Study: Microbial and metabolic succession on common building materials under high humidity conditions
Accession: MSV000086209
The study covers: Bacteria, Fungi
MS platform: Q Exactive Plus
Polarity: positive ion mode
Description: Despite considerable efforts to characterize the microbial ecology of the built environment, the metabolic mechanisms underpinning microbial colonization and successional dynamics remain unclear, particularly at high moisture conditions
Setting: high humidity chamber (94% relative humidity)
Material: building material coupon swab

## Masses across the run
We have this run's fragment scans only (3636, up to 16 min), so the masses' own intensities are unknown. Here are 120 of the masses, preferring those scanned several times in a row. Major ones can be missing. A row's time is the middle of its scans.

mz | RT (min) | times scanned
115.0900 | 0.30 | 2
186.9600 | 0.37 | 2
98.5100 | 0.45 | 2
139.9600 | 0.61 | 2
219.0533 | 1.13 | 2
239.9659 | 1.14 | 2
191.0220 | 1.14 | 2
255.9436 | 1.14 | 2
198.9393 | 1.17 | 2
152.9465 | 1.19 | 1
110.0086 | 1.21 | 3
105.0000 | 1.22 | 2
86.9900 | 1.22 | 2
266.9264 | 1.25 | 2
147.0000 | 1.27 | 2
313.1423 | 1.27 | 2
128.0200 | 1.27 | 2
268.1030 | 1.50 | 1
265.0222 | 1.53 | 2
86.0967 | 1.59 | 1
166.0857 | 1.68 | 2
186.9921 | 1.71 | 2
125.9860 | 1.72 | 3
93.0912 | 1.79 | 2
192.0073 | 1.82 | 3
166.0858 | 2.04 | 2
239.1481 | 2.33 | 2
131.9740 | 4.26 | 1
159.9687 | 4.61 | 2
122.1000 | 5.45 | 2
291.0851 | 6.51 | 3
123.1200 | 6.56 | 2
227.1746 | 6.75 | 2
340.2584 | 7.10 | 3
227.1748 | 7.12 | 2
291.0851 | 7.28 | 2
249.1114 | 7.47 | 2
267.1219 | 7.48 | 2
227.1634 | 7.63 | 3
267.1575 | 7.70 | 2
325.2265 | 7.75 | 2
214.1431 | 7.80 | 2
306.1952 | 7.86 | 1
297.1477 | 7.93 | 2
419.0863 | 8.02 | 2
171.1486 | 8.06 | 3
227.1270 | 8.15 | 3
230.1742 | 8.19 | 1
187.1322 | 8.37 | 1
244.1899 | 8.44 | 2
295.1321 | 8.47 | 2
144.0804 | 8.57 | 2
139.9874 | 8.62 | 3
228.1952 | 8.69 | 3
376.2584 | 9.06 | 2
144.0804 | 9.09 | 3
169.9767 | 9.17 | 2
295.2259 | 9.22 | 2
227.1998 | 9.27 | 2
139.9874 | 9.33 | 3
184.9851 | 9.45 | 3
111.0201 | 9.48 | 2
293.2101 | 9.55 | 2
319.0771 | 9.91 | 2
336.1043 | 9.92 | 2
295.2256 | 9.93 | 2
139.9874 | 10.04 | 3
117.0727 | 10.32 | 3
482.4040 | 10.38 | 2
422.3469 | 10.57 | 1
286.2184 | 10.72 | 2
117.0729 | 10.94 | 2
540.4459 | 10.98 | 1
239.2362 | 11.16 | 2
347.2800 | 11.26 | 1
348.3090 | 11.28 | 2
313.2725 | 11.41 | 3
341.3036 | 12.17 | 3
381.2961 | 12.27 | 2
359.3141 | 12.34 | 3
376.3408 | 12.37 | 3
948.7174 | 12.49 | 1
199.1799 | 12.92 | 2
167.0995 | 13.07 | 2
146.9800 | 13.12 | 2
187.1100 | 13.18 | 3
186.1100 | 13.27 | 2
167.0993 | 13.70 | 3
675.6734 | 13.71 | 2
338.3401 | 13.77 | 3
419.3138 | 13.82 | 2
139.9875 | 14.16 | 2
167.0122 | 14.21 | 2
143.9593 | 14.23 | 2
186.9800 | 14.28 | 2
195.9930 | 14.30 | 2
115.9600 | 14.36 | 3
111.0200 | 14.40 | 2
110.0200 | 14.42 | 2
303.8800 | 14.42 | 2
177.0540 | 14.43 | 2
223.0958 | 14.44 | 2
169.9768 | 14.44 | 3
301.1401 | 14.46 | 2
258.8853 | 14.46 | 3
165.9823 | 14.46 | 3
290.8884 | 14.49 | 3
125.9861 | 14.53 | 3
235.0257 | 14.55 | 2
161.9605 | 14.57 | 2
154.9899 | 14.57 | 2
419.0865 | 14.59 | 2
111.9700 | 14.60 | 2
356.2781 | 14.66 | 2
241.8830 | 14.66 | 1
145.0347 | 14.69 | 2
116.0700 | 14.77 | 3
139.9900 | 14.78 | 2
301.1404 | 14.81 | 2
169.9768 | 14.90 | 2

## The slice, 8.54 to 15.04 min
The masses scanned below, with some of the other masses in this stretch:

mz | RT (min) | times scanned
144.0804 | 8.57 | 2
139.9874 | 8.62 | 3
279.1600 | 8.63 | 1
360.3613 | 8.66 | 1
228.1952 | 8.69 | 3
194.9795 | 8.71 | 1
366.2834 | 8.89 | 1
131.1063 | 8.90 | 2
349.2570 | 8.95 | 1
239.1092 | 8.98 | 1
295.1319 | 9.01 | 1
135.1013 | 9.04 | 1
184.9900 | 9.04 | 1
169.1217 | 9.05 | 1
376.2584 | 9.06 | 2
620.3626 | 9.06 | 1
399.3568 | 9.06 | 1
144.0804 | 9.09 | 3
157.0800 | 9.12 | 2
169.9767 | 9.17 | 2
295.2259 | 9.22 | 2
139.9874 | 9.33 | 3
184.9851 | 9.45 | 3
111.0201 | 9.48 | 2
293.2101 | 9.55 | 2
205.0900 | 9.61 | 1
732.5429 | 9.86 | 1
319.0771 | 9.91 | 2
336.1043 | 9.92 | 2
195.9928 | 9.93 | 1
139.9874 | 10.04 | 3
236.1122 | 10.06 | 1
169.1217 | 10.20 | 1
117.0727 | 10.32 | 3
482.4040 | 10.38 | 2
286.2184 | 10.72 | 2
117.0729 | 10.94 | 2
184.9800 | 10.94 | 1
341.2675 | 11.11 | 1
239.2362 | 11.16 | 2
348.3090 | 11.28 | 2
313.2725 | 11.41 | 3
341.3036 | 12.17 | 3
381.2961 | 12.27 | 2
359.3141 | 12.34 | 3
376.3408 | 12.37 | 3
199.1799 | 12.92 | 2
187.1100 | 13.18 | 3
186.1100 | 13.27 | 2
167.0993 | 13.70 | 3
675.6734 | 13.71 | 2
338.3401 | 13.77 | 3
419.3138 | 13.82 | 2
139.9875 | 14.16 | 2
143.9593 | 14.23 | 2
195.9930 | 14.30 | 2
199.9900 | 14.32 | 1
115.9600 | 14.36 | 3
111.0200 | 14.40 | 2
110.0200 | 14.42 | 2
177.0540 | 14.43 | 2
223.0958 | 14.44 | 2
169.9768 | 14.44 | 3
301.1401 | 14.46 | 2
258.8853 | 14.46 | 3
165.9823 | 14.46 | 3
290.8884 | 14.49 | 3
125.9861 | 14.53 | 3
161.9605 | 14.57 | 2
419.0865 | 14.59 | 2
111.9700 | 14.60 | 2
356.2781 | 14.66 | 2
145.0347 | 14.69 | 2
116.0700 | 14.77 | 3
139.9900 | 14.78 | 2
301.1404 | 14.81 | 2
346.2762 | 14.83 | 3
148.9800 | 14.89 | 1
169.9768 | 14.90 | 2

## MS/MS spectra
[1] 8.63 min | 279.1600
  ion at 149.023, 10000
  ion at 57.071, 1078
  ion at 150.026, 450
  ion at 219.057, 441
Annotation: [M+H]+ of C16H22O4; a weak lead is Dibutyl phthalate, CCCCOC(=O)c1ccccc1C(=O)OCCCC or something close to it. Class: Benzene and substituted derivatives.
Peak formulas, by exact mass: m/z 57.071 C4H9+; m/z 149.023 C8H5O3+

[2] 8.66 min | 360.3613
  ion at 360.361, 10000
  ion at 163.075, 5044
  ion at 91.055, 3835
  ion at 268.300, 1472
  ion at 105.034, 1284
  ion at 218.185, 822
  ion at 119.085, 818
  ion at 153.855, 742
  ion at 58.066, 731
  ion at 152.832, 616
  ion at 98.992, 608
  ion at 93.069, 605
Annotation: Cetalkonium, CCCCCCCCCCCCCCCC[N+](C)(C)Cc1ccccc1 or a close isomer (C25H46N, [M]+).

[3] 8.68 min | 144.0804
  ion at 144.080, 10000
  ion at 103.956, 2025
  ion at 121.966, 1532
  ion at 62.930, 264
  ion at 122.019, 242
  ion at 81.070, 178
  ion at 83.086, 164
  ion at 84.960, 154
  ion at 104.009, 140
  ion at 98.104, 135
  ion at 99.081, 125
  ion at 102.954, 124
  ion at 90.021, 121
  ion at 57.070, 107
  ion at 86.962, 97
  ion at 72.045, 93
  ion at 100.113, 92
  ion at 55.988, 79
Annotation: Reads as inorganic or metal-containing ion.

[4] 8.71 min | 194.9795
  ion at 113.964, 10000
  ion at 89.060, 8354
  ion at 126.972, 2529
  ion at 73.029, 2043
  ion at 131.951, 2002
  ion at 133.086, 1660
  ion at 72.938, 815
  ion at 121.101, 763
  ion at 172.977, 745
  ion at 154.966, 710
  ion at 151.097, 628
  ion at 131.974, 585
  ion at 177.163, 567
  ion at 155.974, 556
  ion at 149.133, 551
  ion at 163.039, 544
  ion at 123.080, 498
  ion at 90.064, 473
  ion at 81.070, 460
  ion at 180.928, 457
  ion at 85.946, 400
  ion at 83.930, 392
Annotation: Probably not a sample metabolite as such: iron adduct ion, FeC7H9NS+.

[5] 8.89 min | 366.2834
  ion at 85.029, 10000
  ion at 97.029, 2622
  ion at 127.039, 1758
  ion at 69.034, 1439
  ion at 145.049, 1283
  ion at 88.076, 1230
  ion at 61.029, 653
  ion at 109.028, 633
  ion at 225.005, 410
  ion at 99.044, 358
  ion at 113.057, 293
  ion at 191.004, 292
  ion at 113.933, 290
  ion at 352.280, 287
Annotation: Likely Lauryl glucoside, CCCCCCCCCCCCOC1OC(CO)C(O)C(O)C1O or a close isomer (C18H36O6, [M+NH4]+). Class: Fatty Acyls.
Peak formulas, by exact mass: m/z 61.029 C2H5O2+; m/z 69.034 C4H5O+; m/z 85.029 C4H5O2+; m/z 97.029 C5H5O2+; m/z 109.028 C6H5O2+; m/z 127.039 C6H7O3+; m/z 145.049 C6H9O4+

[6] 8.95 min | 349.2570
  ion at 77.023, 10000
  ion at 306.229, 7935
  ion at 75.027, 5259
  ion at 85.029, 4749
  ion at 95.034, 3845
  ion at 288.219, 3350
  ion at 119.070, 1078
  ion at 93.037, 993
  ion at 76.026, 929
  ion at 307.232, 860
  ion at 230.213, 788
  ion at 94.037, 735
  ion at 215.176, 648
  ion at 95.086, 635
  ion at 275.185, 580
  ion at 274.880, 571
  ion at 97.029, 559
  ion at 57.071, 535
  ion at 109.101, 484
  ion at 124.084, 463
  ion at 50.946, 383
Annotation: Tentative composition C18H37O6+.
Possible structures for C18H36O6 [M+H]+ (probability): Lauryl glucoside, CCCCCCCCCCCCOC1OC(CO)C(O)C(O)C1O 44%; something else 56%
Peak formulas, by exact mass: m/z 57.071 C4H9+; m/z 77.023 C2H5O3+; m/z 85.029 C4H5O2+; m/z 95.034 C2H7O4+; m/z 95.086 C7H11+; m/z 97.029 C5H5O2+; m/z 109.101 C8H13+; m/z 119.070 C5H11O3+; m/z 275.185 C14H27O5+

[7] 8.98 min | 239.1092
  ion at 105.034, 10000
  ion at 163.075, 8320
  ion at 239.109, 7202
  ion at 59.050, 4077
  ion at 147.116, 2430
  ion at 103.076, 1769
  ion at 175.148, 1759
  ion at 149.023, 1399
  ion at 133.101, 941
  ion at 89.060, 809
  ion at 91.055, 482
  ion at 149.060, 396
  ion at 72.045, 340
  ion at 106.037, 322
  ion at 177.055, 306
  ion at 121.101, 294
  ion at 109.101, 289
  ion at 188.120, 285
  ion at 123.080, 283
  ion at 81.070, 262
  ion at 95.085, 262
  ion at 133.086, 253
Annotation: Tentative composition C13H19O2S+.
Peak formulas, by exact mass: m/z 59.050 C3H7O+; m/z 91.055 C7H7+; m/z 103.076 C5H11O2+; m/z 105.034 C7H5O+; m/z 133.101 C10H13+; m/z 147.116 C11H15+; m/z 163.075 C10H11O2+; m/z 175.148 C13H19+; m/z 239.109 C13H19O2S+ precursor

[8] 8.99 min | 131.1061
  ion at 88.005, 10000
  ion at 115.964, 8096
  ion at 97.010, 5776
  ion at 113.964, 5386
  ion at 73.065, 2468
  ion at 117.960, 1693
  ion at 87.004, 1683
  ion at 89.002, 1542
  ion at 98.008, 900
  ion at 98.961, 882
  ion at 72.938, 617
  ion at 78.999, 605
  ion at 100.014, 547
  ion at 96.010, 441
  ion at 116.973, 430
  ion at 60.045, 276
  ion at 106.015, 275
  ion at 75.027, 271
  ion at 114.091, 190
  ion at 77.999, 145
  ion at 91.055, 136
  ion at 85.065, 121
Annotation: Ion C7H15O2+, likely [M+H]+ of C7H14O2; structure open. Some main peaks are unassigned, so the spectrum may be mixed.

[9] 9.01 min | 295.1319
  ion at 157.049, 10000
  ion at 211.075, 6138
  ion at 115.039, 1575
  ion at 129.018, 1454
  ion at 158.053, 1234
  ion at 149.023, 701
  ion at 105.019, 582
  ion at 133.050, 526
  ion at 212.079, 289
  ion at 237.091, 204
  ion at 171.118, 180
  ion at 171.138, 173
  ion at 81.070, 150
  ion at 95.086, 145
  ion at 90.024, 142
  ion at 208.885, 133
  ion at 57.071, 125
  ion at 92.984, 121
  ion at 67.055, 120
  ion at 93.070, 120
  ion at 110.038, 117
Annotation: Fragments with one fitting formula: 115.039 C5H7O3+, 105.019 C3H5O4+. Candidate ion formulas, none certain: C11H23N2O5S+, score 0.11. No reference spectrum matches.

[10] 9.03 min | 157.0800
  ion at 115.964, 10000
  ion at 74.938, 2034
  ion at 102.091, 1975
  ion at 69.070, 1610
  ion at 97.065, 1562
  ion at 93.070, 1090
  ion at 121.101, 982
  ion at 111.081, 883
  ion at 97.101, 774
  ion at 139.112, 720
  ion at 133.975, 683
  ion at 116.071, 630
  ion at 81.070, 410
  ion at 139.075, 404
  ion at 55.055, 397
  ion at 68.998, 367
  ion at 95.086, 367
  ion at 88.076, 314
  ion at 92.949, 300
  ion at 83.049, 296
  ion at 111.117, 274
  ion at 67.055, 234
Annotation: Fragments with one fitting formula: 97.101 C7H13+, 93.070 C7H9+, 69.070 C5H9+. No confident formula. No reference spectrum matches.

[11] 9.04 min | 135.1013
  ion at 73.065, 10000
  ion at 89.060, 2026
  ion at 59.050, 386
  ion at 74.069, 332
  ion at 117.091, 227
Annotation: [M+H]+ of C6H14O3, probably 2-(2-Ethoxyethoxy)ethanol, CCOCCOCCO.
Possible structures for C6H14O3 [M+H]+ (probability): 2-(2-Ethoxyethoxy)ethanol, CCOCCOCCO 80%; something else 20%
Peak formulas, by exact mass: m/z 73.065 C4H9O+ (*CCOCC); m/z 89.060 C4H9O2+

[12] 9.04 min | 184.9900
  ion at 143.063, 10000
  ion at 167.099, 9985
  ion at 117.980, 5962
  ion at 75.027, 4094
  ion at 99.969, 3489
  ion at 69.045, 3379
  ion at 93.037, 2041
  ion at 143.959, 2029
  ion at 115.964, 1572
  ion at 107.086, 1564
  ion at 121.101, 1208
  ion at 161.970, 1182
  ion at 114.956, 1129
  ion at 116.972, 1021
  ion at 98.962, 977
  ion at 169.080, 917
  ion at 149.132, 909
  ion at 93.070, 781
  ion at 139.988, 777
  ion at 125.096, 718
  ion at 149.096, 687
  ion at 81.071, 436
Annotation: No confident formula. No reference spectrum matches.

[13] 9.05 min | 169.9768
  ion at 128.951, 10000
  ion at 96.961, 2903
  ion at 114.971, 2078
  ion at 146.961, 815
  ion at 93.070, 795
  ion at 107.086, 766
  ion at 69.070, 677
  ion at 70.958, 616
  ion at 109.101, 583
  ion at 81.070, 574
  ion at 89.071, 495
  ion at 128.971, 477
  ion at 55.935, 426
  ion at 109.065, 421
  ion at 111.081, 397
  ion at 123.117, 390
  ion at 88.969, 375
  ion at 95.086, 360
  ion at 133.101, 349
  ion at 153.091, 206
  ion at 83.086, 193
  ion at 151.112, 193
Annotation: Probably not a sample metabolite as such: iron adduct ion, FeC4H6N2O2+.

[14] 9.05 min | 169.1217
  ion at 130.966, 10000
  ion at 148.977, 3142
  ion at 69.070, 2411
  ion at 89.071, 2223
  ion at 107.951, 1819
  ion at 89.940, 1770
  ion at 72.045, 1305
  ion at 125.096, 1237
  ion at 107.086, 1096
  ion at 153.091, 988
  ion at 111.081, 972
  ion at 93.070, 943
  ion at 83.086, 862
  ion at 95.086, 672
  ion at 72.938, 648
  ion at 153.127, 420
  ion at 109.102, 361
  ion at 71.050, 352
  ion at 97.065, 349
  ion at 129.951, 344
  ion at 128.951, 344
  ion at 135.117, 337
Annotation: Ion formula C10H17O2+; adduct and structure open. This scan alone may not settle the call. Some main peaks are unassigned, so the spectrum may be mixed.

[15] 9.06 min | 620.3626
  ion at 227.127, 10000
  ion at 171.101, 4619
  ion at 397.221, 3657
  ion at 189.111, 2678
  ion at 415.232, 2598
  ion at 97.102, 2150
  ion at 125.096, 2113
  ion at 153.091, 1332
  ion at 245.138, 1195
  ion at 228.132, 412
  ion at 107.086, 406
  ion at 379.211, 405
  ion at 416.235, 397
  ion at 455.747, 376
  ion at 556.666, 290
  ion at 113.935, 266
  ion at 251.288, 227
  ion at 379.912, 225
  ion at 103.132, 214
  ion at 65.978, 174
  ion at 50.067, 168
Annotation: Tentative composition C30H54NO12+.
Peak formulas, by exact mass: m/z 97.102 C7H13+; m/z 107.086 C8H11+; m/z 125.096 C8H13O+; m/z 153.091 C9H13O2+; m/z 171.101 C9H15O3+; m/z 189.111 C9H17O4+; m/z 227.127 C12H19O4+; m/z 245.138 C12H21O5+; m/z 397.221 C21H33O7+; m/z 415.232 C21H35O8+

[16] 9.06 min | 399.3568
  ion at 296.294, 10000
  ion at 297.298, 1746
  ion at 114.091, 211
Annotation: Likely pendecamaine, CCCCCCCCCCCCCCCC(=O)NCCC[N+](C)(C)CC(=O)[O-] or a close isomer (C23H46N2O3, [M+H]+). Class: Carboxylic acids and derivatives.
Peak formulas, by exact mass: m/z 296.294 C19H38NO+

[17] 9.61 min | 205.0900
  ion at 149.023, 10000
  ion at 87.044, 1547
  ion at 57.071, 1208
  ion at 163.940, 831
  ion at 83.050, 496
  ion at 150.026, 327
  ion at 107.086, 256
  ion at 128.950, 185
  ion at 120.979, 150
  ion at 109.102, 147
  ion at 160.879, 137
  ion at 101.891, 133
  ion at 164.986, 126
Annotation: Fragments with one fitting formula: 87.044 C4H7O2+, 57.071 C4H9+. No confident formula. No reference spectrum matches.

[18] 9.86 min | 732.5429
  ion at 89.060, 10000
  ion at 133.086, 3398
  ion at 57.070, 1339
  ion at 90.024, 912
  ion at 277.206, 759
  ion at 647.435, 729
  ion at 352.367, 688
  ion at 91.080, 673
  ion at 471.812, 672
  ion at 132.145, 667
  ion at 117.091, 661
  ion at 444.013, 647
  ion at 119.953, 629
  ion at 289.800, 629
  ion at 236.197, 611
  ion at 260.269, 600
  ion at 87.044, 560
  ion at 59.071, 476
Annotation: Ion C36H78NO13+, likely [M+NH4]+ of C36H74O13; structure open.
Possible structures for C36H74O13 [M+NH4]+ (probability): CCCCCCCCCCCCOCCOCCOCCOCCOCCOCCOCCOCCOCCOCCOCCOCCO 43%; something else 57%
Peak formulas, by exact mass: m/z 57.070 C4H9+; m/z 87.044 C4H7O2+; m/z 89.060 C4H9O2+; m/z 117.091 C6H13O2+; m/z 133.086 C6H13O3+

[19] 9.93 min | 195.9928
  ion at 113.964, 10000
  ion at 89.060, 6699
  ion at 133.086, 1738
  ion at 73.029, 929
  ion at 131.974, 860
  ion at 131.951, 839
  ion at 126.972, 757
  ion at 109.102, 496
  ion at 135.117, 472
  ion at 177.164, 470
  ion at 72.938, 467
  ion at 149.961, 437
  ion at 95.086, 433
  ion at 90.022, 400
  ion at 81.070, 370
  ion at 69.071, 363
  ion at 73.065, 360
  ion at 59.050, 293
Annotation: Reads as inorganic or metal-containing ion.

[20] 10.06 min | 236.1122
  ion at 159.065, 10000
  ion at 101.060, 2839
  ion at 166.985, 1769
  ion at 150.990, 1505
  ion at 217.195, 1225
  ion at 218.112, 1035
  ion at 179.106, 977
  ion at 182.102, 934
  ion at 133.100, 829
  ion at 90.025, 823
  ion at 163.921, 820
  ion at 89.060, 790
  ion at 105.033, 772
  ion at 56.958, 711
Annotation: Ion C9H18NO6+, likely [M+NH4]+ of C9H14O6; structure open. This scan alone may not settle the call.
Possible structures for C9H14O6 [M+NH4]+ (probability): triacetin, CC(=O)OCC(COC(C)=O)OC(C)=O 19%; 1,1-diacetyloxypropan-2-yl acetate, CC(=O)OC(C)C(OC(C)=O)OC(C)=O 19%; something else 62%
Peak formulas, by exact mass: m/z 89.060 C4H9O2+; m/z 101.060 C5H9O2+; m/z 105.033 C7H5O+; m/z 159.065 C7H11O4+; m/z 182.102 C6H16NO5+

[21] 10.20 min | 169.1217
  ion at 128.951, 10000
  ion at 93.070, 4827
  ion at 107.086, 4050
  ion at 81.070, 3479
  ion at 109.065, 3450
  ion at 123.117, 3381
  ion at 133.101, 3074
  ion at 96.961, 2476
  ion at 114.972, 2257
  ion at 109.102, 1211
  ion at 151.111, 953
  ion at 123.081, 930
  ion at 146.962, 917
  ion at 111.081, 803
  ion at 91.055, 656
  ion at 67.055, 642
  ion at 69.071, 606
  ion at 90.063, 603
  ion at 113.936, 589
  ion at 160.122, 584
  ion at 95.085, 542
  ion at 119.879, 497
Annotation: Ion C10H17O2+, likely [M+H]+ of C10H16O2; structure open.
Peak formulas, by exact mass: m/z 67.055 C5H7+; m/z 69.071 C5H9+; m/z 81.070 C6H9+; m/z 91.055 C7H7+; m/z 93.070 C7H9+; m/z 95.085 C7H11+; m/z 107.086 C8H11+; m/z 109.065 C7H9O+; m/z 109.102 C8H13+; m/z 111.081 C7H11O+; m/z 123.081 C8H11O+; m/z 123.117 C9H15+; m/z 133.101 C10H13+; m/z 151.111 C10H15O+

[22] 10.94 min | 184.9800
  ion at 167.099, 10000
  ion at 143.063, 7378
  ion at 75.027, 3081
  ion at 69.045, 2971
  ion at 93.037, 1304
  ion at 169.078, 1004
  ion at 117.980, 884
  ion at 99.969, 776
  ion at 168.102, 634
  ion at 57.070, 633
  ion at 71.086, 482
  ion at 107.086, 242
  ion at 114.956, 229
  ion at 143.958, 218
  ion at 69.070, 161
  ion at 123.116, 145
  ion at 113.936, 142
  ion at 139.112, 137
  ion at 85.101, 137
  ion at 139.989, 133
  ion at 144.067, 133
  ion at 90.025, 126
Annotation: No confident formula. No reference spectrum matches.

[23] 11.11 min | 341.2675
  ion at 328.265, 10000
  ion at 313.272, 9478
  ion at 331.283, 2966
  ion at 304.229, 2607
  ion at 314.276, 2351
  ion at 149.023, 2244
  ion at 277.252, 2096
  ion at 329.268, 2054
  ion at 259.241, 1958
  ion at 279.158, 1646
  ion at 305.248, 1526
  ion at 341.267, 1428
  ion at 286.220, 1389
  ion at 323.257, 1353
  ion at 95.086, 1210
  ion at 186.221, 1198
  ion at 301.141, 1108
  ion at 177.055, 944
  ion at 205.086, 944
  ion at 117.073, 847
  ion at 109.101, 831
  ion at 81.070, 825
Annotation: Ion C20H37O4+, likely [M+H]+ of C20H36O4; structure open.

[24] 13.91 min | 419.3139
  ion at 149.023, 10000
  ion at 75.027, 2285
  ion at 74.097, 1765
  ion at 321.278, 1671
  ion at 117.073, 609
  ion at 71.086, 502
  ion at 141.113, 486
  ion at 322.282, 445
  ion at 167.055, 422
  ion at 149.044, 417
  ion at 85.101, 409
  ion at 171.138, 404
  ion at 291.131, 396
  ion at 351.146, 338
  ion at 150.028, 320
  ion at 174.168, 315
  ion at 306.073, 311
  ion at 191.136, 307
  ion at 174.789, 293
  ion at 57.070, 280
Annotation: Ion C26H43O4+, likely [M+H]+ of C26H42O4; structure open.
Peak formulas, by exact mass: m/z 71.086 C5H11+; m/z 85.101 C6H13+; m/z 149.023 C8H5O3+; m/z 171.138 C10H19O2+; m/z 321.278 C21H37O2+

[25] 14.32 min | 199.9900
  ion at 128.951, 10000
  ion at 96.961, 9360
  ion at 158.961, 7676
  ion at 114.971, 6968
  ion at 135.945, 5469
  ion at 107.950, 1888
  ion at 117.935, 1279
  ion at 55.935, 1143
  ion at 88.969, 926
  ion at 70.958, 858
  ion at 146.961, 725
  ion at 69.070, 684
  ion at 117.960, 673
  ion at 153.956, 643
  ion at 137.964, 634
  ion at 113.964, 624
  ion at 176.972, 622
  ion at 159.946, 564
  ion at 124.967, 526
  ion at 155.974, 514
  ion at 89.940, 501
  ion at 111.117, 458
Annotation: Reads as inorganic or metal-containing ion.

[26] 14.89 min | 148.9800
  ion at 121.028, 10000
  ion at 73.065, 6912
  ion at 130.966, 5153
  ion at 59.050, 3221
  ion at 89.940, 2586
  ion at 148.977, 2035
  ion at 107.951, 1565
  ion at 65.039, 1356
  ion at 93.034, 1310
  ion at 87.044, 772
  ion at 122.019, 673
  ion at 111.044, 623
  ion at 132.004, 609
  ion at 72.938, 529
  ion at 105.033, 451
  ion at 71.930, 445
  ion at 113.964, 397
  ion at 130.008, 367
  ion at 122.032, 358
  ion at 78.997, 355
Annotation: No confident formula. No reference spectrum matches.

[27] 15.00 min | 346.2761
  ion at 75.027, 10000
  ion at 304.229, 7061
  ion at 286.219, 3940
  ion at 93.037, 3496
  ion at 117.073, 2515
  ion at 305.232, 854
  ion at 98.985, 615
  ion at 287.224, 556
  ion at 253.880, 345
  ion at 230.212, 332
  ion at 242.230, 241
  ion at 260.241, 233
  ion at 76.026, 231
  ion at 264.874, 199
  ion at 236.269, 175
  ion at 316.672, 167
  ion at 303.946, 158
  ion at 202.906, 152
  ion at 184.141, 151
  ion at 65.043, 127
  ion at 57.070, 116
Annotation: Mass differences fit C3H6 to 304.229. Candidate ion formulas, none certain: C19H40NO2S+, score 0.26. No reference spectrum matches.

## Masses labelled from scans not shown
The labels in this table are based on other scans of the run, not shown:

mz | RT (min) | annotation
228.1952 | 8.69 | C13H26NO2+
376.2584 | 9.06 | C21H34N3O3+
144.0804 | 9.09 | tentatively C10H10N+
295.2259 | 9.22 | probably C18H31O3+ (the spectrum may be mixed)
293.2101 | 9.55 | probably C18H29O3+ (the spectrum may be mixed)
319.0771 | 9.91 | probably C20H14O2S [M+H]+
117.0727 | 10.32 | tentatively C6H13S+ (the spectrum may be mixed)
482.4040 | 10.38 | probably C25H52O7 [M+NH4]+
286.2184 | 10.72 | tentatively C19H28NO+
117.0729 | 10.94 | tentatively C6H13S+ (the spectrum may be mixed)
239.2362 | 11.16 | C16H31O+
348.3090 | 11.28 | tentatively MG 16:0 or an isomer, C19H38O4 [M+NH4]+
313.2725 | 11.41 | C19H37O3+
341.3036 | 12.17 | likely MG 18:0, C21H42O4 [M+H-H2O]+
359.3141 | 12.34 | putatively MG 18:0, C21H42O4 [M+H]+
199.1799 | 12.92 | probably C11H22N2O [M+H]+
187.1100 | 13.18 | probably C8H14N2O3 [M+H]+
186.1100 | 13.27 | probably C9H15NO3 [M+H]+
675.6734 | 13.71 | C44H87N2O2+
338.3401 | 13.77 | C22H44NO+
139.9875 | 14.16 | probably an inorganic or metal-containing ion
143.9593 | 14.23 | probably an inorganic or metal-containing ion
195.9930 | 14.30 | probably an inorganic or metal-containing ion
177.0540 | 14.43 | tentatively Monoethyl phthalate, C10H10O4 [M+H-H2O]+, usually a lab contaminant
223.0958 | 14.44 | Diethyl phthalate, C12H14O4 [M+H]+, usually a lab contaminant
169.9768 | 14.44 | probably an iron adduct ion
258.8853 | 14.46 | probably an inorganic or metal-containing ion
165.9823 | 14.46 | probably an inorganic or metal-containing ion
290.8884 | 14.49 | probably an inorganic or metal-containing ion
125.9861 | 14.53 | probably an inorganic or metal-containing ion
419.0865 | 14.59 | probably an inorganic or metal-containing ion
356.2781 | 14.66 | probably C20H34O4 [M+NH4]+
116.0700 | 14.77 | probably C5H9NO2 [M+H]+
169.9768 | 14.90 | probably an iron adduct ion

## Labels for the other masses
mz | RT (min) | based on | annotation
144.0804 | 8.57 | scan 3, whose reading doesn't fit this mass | not assigned
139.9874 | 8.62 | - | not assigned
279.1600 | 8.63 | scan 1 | tentatively Dibutyl phthalate or an isomer, C16H22O4 [M+H]+, usually a lab contaminant
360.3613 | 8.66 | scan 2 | likely Cetalkonium or an isomer, C25H46N [M]+, usually a lab contaminant
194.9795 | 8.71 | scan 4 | probably an iron adduct ion
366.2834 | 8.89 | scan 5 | likely Lauryl glucoside or an isomer, C18H36O6 [M+NH4]+, usually a lab contaminant
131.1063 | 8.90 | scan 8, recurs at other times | probably C7H14O2 [M+H]+ (the spectrum may be mixed) (perhaps background, or a peak's tail)
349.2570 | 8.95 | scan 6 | tentatively C18H37O6+
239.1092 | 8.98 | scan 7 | tentatively C13H19O2S+
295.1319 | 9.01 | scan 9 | not assigned
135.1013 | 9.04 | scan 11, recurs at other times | likely 2-(2-Ethoxyethoxy)ethanol, C6H14O3 [M+H]+, usually a lab contaminant (perhaps background, or a peak's tail)
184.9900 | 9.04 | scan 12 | not assigned
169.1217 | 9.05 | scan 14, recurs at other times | probably C10H17O2+ (the spectrum may be mixed) (perhaps background, or a peak's tail)
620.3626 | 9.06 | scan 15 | tentatively C30H54NO12+
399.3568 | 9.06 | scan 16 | likely pendecamaine or an isomer, C23H46N2O3 [M+H]+, usually a lab contaminant
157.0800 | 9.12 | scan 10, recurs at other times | not assigned (perhaps background, or a peak's tail)
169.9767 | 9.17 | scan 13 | probably an iron adduct ion
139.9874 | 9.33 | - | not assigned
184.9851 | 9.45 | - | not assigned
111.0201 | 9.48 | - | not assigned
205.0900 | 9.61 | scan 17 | not assigned
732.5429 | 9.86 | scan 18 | probably C36H74O13 [M+NH4]+
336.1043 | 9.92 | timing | probably [M+NH4]+ of the molecule that gives 319.0771 (C20H14O2S)
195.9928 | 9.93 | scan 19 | probably an inorganic or metal-containing ion
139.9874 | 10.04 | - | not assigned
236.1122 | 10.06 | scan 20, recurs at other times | probably C9H14O6 [M+NH4]+ (perhaps background, or a peak's tail)
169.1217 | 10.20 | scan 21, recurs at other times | probably C10H16O2 [M+H]+ (perhaps background, or a peak's tail)
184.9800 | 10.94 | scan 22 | not assigned
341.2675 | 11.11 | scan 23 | probably C20H36O4 [M+H]+
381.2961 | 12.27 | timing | probably [M+Na]+ of the molecule that gives 359.3141 (putatively MG 18:0)
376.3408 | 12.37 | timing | probably [M+NH4]+ of the molecule that gives 359.3141 (putatively MG 18:0)
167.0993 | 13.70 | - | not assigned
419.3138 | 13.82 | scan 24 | probably C26H42O4 [M+H]+
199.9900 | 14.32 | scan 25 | probably an inorganic or metal-containing ion
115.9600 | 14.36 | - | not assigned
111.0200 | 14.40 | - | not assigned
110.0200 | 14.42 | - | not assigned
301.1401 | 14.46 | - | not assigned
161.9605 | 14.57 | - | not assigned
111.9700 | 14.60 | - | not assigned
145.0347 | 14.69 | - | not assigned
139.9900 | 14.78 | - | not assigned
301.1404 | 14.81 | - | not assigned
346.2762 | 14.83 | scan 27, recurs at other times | not assigned (perhaps background, or a peak's tail)
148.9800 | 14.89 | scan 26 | not assigned

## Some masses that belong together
- At 9.91 min, 2 masses probably come from one molecule, C20H14O2S: 319.0771 [M+H]+ and 336.1043 [M+NH4]+.
- At 12.34 min, 3 masses probably come from one molecule, putatively MG 18:0 (C21H42O4): 359.3141 [M+H]+, 381.2961 [M+Na]+ and 376.3408 [M+NH4]+.